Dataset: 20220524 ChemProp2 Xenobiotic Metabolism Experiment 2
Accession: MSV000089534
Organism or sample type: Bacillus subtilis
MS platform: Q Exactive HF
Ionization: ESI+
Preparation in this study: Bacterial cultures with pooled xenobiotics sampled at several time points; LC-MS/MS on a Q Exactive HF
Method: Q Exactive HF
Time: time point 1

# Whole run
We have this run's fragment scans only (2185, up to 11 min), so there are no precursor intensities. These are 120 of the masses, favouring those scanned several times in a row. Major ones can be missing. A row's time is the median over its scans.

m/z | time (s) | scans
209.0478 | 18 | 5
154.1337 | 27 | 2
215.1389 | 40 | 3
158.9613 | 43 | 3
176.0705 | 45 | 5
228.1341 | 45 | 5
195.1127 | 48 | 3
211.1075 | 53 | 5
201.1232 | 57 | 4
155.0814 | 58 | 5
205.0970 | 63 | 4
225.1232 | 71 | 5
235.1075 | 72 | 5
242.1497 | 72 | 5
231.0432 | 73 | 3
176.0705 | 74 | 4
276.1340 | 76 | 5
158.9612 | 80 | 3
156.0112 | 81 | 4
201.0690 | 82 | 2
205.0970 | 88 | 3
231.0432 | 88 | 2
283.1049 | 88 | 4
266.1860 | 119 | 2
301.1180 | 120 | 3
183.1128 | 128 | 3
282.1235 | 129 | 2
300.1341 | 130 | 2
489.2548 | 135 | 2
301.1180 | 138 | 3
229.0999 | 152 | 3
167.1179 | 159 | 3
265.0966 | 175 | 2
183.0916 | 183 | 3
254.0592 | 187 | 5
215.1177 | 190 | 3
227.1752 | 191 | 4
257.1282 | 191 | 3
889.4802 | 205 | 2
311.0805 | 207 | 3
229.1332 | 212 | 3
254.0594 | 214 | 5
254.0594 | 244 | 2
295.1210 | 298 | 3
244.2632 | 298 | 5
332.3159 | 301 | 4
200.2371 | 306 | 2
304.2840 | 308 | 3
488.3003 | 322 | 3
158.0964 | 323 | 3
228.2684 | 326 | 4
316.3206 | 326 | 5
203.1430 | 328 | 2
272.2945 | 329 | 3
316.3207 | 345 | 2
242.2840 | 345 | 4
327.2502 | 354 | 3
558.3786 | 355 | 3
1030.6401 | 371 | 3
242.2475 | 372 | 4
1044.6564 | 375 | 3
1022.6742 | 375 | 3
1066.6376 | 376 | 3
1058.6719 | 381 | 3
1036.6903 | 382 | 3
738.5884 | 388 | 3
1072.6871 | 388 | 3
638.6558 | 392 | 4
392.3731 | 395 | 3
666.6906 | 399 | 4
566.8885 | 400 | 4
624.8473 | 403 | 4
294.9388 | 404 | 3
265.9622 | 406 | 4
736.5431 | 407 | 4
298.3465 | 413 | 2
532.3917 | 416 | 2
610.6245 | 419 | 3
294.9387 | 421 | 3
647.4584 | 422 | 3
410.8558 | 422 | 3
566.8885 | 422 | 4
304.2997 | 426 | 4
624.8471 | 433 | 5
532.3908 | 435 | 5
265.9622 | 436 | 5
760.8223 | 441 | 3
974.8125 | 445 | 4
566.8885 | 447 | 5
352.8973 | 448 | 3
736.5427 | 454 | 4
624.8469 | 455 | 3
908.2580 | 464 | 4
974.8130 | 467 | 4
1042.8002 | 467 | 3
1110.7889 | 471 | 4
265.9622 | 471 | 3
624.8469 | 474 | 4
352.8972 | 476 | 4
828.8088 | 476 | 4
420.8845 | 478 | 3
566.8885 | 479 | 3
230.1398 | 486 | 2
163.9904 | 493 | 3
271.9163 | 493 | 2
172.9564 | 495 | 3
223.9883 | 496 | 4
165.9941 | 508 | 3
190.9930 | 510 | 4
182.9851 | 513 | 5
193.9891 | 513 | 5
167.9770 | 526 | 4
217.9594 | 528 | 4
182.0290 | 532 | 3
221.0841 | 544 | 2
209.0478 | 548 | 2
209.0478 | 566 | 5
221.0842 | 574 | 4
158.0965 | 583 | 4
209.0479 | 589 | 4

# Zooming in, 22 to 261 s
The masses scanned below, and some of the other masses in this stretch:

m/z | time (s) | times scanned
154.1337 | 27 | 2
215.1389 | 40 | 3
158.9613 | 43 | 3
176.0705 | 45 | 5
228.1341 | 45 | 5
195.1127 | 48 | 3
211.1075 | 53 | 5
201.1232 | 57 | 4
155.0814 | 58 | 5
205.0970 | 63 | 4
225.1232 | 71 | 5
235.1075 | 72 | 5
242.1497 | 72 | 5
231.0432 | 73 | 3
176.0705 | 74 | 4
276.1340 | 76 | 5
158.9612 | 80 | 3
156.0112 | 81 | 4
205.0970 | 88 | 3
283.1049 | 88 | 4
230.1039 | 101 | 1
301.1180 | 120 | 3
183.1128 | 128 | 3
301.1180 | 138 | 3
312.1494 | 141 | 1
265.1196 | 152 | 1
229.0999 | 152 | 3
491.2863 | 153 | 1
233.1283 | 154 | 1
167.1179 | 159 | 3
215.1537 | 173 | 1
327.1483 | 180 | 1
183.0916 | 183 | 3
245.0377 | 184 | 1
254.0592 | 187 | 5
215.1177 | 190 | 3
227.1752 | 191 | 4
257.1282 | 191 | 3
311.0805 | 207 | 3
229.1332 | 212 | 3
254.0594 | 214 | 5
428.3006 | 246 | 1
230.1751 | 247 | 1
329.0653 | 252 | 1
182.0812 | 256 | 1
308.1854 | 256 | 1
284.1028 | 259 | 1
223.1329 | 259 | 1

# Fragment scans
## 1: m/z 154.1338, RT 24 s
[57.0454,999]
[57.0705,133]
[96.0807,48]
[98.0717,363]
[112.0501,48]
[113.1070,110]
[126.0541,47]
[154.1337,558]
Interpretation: Likely formula C8H15N3 ([M+H]+, ion C8H16N3+). Estimated probability 0.89.
Assigned peaks: m/z 57.0454 C2H5N2+ (loss of C6H11N) | m/z 57.0705 C4H9+ (loss of C4H7N3) | m/z 96.0807 C6H10N+ (loss of C2H6N2) | m/z 98.0717 C4H8N3+ (loss of C4H8) | m/z 113.1070 C6H13N2+ (loss of C2H3N) | m/z 154.1337 C8H16N3+ precursor

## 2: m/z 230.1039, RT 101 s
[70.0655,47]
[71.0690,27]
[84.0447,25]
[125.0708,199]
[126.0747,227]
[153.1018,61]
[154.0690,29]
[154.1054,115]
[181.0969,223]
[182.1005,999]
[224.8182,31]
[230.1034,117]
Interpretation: Composition C10H17N2O2S+; not identified further. What was isolated is the M+1 isotope of that ion.

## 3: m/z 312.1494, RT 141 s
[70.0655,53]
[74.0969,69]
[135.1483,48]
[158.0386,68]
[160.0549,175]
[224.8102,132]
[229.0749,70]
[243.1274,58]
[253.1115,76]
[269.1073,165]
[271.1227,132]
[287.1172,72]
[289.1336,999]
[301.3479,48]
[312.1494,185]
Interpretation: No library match. No confident formula. Small ions: 74.0969 C4H12N+, 70.0655 C4H8N+.

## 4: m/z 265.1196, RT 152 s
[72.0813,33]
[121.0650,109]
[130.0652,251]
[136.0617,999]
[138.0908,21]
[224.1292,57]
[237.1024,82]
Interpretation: Tentatively c1ccc2c(CNc3ncnc4nc[nH]c34)c[nH]c2c1 (C14H12N6, [M+H]+). Estimated probability 0.60.
Assigned peaks: m/z 130.0652 C9H8N+ (loss of C5H5N5) | m/z 136.0617 C5H6N5+ (loss of C9H7N)
Structure candidates for C14H12N6 [M+H]+, most likely first: c1ccc2c(CNc3ncnc4nc[nH]c34)c[nH]c2c1 (0.60) | other (0.40)

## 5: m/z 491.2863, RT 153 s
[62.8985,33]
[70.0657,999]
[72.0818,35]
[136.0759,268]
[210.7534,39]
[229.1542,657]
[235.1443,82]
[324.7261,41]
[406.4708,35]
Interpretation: Likely formula C25H38N4O6 ([M+H]+, ion C25H39N4O6+). Estimated probability 0.86.
Assigned peaks: m/z 70.0657 C4H8N+ | m/z 136.0759 C8H10NO+ | m/z 229.1542 C11H21N2O3+ | m/z 235.1443 C13H19N2O2+
Structure candidates for C25H38N4O6 [M+H]+, most likely first: tyrosyl-l-valyl-l-prolyl-l-leucine, CC(C)CC(NC(=O)C1CCCN1C(=O)C(NC(=O)C(N)Cc1ccc(O)cc1)C(C)C)C(=O)O (0.18) | CCC(C)C(NC(=O)C1CCCN1C(=O)C(NC(=O)C(N)Cc1ccc(O)cc1)C(C)C)C(=O)O (in silico) (0.03) | other (0.79)

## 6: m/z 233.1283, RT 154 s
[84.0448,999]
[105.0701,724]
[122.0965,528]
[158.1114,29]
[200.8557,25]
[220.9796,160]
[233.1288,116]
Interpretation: Likely 5-oxo-N-(2-phenylethyl)pyrrolidine-2-carboxamide, O=C1CCC(C(=O)NCCc2ccccc2)N1 (C13H16N2O2, [M+H]+). Estimated probability 0.75. Likely class: Carboxylic acids and derivatives.
Assigned peaks: m/z 84.0448 C4H6NO+ from *C1CCC(=O)N1 | m/z 105.0701 C8H9+ from *CCc1ccccc1 | m/z 122.0965 C8H12N+ from *NCCc1ccccc1 | m/z 233.1288 C13H17N2O2+ precursor
Structure candidates for C13H16N2O2 [M+H]+, most likely first: 5-oxo-N-(2-phenylethyl)pyrrolidine-2-carboxamide, O=C1CCC(C(=O)NCCc2ccccc2)N1 (0.75) | other (0.25)

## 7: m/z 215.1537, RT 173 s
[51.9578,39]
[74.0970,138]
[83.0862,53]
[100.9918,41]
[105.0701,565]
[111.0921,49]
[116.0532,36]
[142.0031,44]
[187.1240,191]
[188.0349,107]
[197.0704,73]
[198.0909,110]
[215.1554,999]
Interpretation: Tentative composition C14H19N2+. The call may need more than this one scan. Estimated probability 0.63.
Assigned peaks: m/z 74.0970 C4H12N+ (loss of C10H7N) | m/z 83.0862 C6H11+ (loss of C8H8N2) | m/z 105.0701 C8H9+ (loss of C6H10N2) | m/z 111.0921 C6H11N2+ (loss of C8H8) | m/z 187.1240 C12H15N2+ (loss of C2H4) | m/z 215.1554 C14H19N2+ precursor

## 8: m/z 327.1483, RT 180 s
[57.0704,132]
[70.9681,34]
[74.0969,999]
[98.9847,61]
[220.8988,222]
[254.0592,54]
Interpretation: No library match. Formula candidates: C14H23N4O3S+ 0.19. Small ions: 74.0969 C4H12N+, 57.0704 C4H9+.

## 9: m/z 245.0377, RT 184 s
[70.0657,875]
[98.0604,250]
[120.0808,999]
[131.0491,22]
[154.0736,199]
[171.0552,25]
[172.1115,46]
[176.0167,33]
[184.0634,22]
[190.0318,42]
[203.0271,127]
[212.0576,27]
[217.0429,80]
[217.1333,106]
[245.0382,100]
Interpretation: Likely formula C12H8N2O2S ([M+H]+, ion C12H9N2O2S+).

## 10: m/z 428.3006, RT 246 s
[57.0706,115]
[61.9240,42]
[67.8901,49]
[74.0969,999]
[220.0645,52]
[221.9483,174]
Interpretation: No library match. Formula candidates: C23H42NO6+ 0.26. Small ions: 74.0969 C4H12N+.

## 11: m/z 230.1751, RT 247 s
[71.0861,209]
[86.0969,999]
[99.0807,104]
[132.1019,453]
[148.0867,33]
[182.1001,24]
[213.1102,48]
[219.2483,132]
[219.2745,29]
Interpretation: Likely formula C12H23NO3 ([M+H]+, ion C12H24NO3+). Estimated probability 0.95. Likely class: Carboxylic acids and derivatives.
Assigned peaks: m/z 71.0861 C5H11+ (loss of C7H13NO3) | m/z 86.0969 C5H12N+ (loss of C7H12O3) | m/z 99.0807 C6H11O+ (loss of C6H13NO2) | m/z 132.1019 C6H14NO2+ (loss of C6H10O)

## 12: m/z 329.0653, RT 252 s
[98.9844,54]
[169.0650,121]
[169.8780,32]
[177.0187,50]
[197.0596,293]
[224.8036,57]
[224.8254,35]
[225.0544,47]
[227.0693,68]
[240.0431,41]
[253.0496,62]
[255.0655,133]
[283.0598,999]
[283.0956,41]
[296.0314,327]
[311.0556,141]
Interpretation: Likely formula C17H12O7 ([M+H]+, ion C17H13O7+). Estimated probability 0.96.
Assigned peaks: m/z 169.0650 C12H9O+ (loss of C5H4O6) | m/z 177.0187 C9H5O4+ (loss of C8H8O3) | m/z 197.0596 C13H9O2+ (loss of C4H4O5) | m/z 225.0544 C14H9O3+ (loss of C3H4O4) | m/z 253.0496 C15H9O4+ (loss of C2H4O3) | m/z 255.0655 C15H11O4+ (loss of C2H2O3) | m/z 283.0598 C16H11O5+ (loss of CH2O2) | m/z 311.0556 C17H11O6+ (loss of H2O)

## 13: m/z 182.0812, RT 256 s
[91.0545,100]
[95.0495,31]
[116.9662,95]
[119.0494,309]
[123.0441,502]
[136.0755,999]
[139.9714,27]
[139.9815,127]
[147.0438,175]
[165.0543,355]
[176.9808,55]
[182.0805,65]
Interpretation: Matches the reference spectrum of Tyrosine. Formula C9H11NO3, ion [M+H]+, structure NC(Cc1ccc(O)cc1)C(=O)O. Compound class: Organic acids and derivatives > Carboxylic acids and derivatives.
Assigned peaks: m/z 91.0545 C7H7+ (loss of C2H5NO3) | m/z 95.0495 C6H7O+ (loss of C3H5NO2) | m/z 119.0494 C8H7O+ (loss of CH5NO2) | m/z 123.0441 C7H7O2+ (loss of C2H5NO) | m/z 136.0755 C8H10NO+ (loss of CH2O2) | m/z 147.0438 C9H7O2+ (loss of H2O + NH3) | m/z 165.0543 C9H9O3+ (loss of NH3) | m/z 182.0805 C9H12NO3+ precursor

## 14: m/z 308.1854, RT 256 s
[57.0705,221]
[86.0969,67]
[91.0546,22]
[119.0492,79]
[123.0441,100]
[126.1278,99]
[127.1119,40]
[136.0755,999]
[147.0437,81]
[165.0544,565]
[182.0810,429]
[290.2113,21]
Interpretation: [M+H]+ of Tyr-C8:0 (C17H25NO4); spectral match. CCCCCCCC(=O)NC(Cc1ccc(O)cc1)C(=O)O.
Assigned peaks: m/z 57.0705 C4H9+ from *CCCC | m/z 91.0546 C7H7+ benzyl/tropylium | m/z 119.0492 C8H7O+ (loss of C9H19NO3) | m/z 123.0441 C7H7O2+ (loss of C10H19NO2) | m/z 127.1119 C8H15O+ from *C(=O)CCCCCCC | m/z 136.0755 C8H10NO+ tyrosine immonium | m/z 147.0437 C9H7O2+ (loss of C8H19NO2) | m/z 165.0544 C9H9O3+ from *C(Cc1ccc(O)cc1)C(=O)O | m/z 182.0810 C9H12NO3+ from *NC(Cc1ccc(O)cc1)C(=O)O

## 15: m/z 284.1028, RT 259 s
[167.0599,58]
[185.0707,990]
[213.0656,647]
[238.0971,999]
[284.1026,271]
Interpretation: Likely formula C15H13N3O3 ([M+H]+, ion C15H14N3O3+). Estimated probability 1.00.
Assigned peaks: m/z 167.0599 C11H7N2+ (loss of C4H7NO3) | m/z 185.0707 C11H9N2O+ (loss of C4H5NO2) | m/z 213.0656 C12H9N2O2+ (loss of C3H5NO) | m/z 238.0971 C14H12N3O+ (loss of CH2O2) | m/z 284.1026 C15H14N3O3+ precursor
Structure candidates for C15H13N3O3 [M+H]+, most likely first: 2-(9H-pyrido[3,4-b]indole-3-carbonylamino)propanoic acid, CC(NC(=O)c1cc2c(cn1)[nH]c1ccccc12)C(=O)O (0.29) | CC(NC(=O)c1nccc2c1[nH]c1ccccc12)C(=O)O (in silico) (0.15) | other (0.56)

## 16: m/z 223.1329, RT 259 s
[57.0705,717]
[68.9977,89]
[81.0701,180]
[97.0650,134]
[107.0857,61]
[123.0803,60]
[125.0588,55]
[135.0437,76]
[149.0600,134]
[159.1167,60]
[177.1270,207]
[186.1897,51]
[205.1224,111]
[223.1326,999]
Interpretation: Likely formula C13H18O3 ([M+H]+, ion C13H19O3+). Estimated probability 0.91.
Assigned peaks: m/z 57.0705 C4H9+ (loss of C9H10O3) | m/z 68.9977 C3HO2+ (loss of C10H18O) | m/z 81.0701 C6H9+ (loss of C7H10O3) | m/z 97.0650 C6H9O+ (loss of C7H10O2) | m/z 107.0857 C8H11+ (loss of C5H8O3) | m/z 123.0803 C8H11O+ (loss of C5H8O2) | m/z 125.0588 C7H9O2+ (loss of C6H10O) | m/z 135.0437 C8H7O2+ (loss of C5H12O) | m/z 149.0600 C9H9O2+ (loss of C4H10O) | m/z 159.1167 C12H15+ (loss of CH2O2 + H2O) | m/z 177.1270 C12H17O+ (loss of CH2O2) | m/z 205.1224 C13H17O2+ (loss of H2O) | m/z 223.1326 C13H19O3+ precursor

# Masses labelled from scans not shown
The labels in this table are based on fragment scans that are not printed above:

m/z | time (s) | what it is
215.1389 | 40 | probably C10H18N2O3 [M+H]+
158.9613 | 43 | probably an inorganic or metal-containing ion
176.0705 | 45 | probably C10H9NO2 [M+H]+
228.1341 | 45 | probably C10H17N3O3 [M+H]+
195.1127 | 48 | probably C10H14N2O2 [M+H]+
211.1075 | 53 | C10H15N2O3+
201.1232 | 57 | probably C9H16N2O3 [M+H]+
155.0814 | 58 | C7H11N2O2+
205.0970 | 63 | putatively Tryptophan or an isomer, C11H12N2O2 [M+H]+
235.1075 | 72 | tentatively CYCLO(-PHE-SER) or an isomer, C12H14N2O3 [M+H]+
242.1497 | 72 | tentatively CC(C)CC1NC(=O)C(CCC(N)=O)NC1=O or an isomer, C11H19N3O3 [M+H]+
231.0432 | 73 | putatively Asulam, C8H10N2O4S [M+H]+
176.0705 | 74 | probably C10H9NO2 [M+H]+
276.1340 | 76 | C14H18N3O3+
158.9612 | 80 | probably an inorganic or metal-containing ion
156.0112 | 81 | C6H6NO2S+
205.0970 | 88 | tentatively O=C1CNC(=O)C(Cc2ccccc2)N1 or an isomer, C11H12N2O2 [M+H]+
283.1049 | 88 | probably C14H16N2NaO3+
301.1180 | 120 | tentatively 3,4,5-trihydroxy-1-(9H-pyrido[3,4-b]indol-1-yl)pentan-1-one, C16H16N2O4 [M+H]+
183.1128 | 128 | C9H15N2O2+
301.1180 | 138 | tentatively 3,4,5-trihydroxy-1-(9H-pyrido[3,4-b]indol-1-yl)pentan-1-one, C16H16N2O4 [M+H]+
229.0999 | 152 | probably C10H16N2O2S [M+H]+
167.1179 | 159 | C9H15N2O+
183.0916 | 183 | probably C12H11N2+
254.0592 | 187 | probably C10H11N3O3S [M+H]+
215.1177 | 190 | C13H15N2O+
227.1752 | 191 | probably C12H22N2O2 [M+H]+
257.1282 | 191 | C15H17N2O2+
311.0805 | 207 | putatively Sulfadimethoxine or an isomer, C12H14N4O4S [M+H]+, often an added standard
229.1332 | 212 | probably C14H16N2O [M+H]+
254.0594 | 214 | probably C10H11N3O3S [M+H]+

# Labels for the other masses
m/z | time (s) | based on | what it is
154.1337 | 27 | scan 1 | probably C8H15N3 [M+H]+
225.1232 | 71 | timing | probably [M+H-NH3]+ of the molecule that gives 242.1497 (tentatively CC(C)CC1NC(=O)C(CCC(N)=O)NC1=O or an isomer)
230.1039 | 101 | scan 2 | perhaps an isotope peak of C10H17N2O2S+
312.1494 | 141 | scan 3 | unknown
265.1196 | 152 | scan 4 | tentatively c1ccc2c(CNc3ncnc4nc[nH]c34)c[nH]c2c1, C14H12N6 [M+H]+
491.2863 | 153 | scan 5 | probably C25H38N4O6 [M+H]+
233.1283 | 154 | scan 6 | likely 5-oxo-N-(2-phenylethyl)pyrrolidine-2-carboxamide, C13H16N2O2 [M+H]+
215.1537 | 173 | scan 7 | tentatively C14H19N2+
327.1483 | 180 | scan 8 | unknown
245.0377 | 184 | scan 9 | probably C12H8N2O2S [M+H]+
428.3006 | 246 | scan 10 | unknown
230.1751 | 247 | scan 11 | probably C12H23NO3 [M+H]+
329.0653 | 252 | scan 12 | probably C17H12O7 [M+H]+
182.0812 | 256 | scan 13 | putatively Tyrosine, C9H11NO3 [M+H]+
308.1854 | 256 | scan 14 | putatively Tyr-C8:0, C17H25NO4 [M+H]+
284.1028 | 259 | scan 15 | probably C15H13N3O3 [M+H]+
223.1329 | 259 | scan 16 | probably C13H18O3 [M+H]+

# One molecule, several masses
- At 72 s, 2 masses probably come from one molecule, tentatively CC(C)CC1NC(=O)C(CCC(N)=O)NC1=O or an isomer (C11H19N3O3): 242.1497 [M+H]+ and 225.1232 [M+H-NH3]+.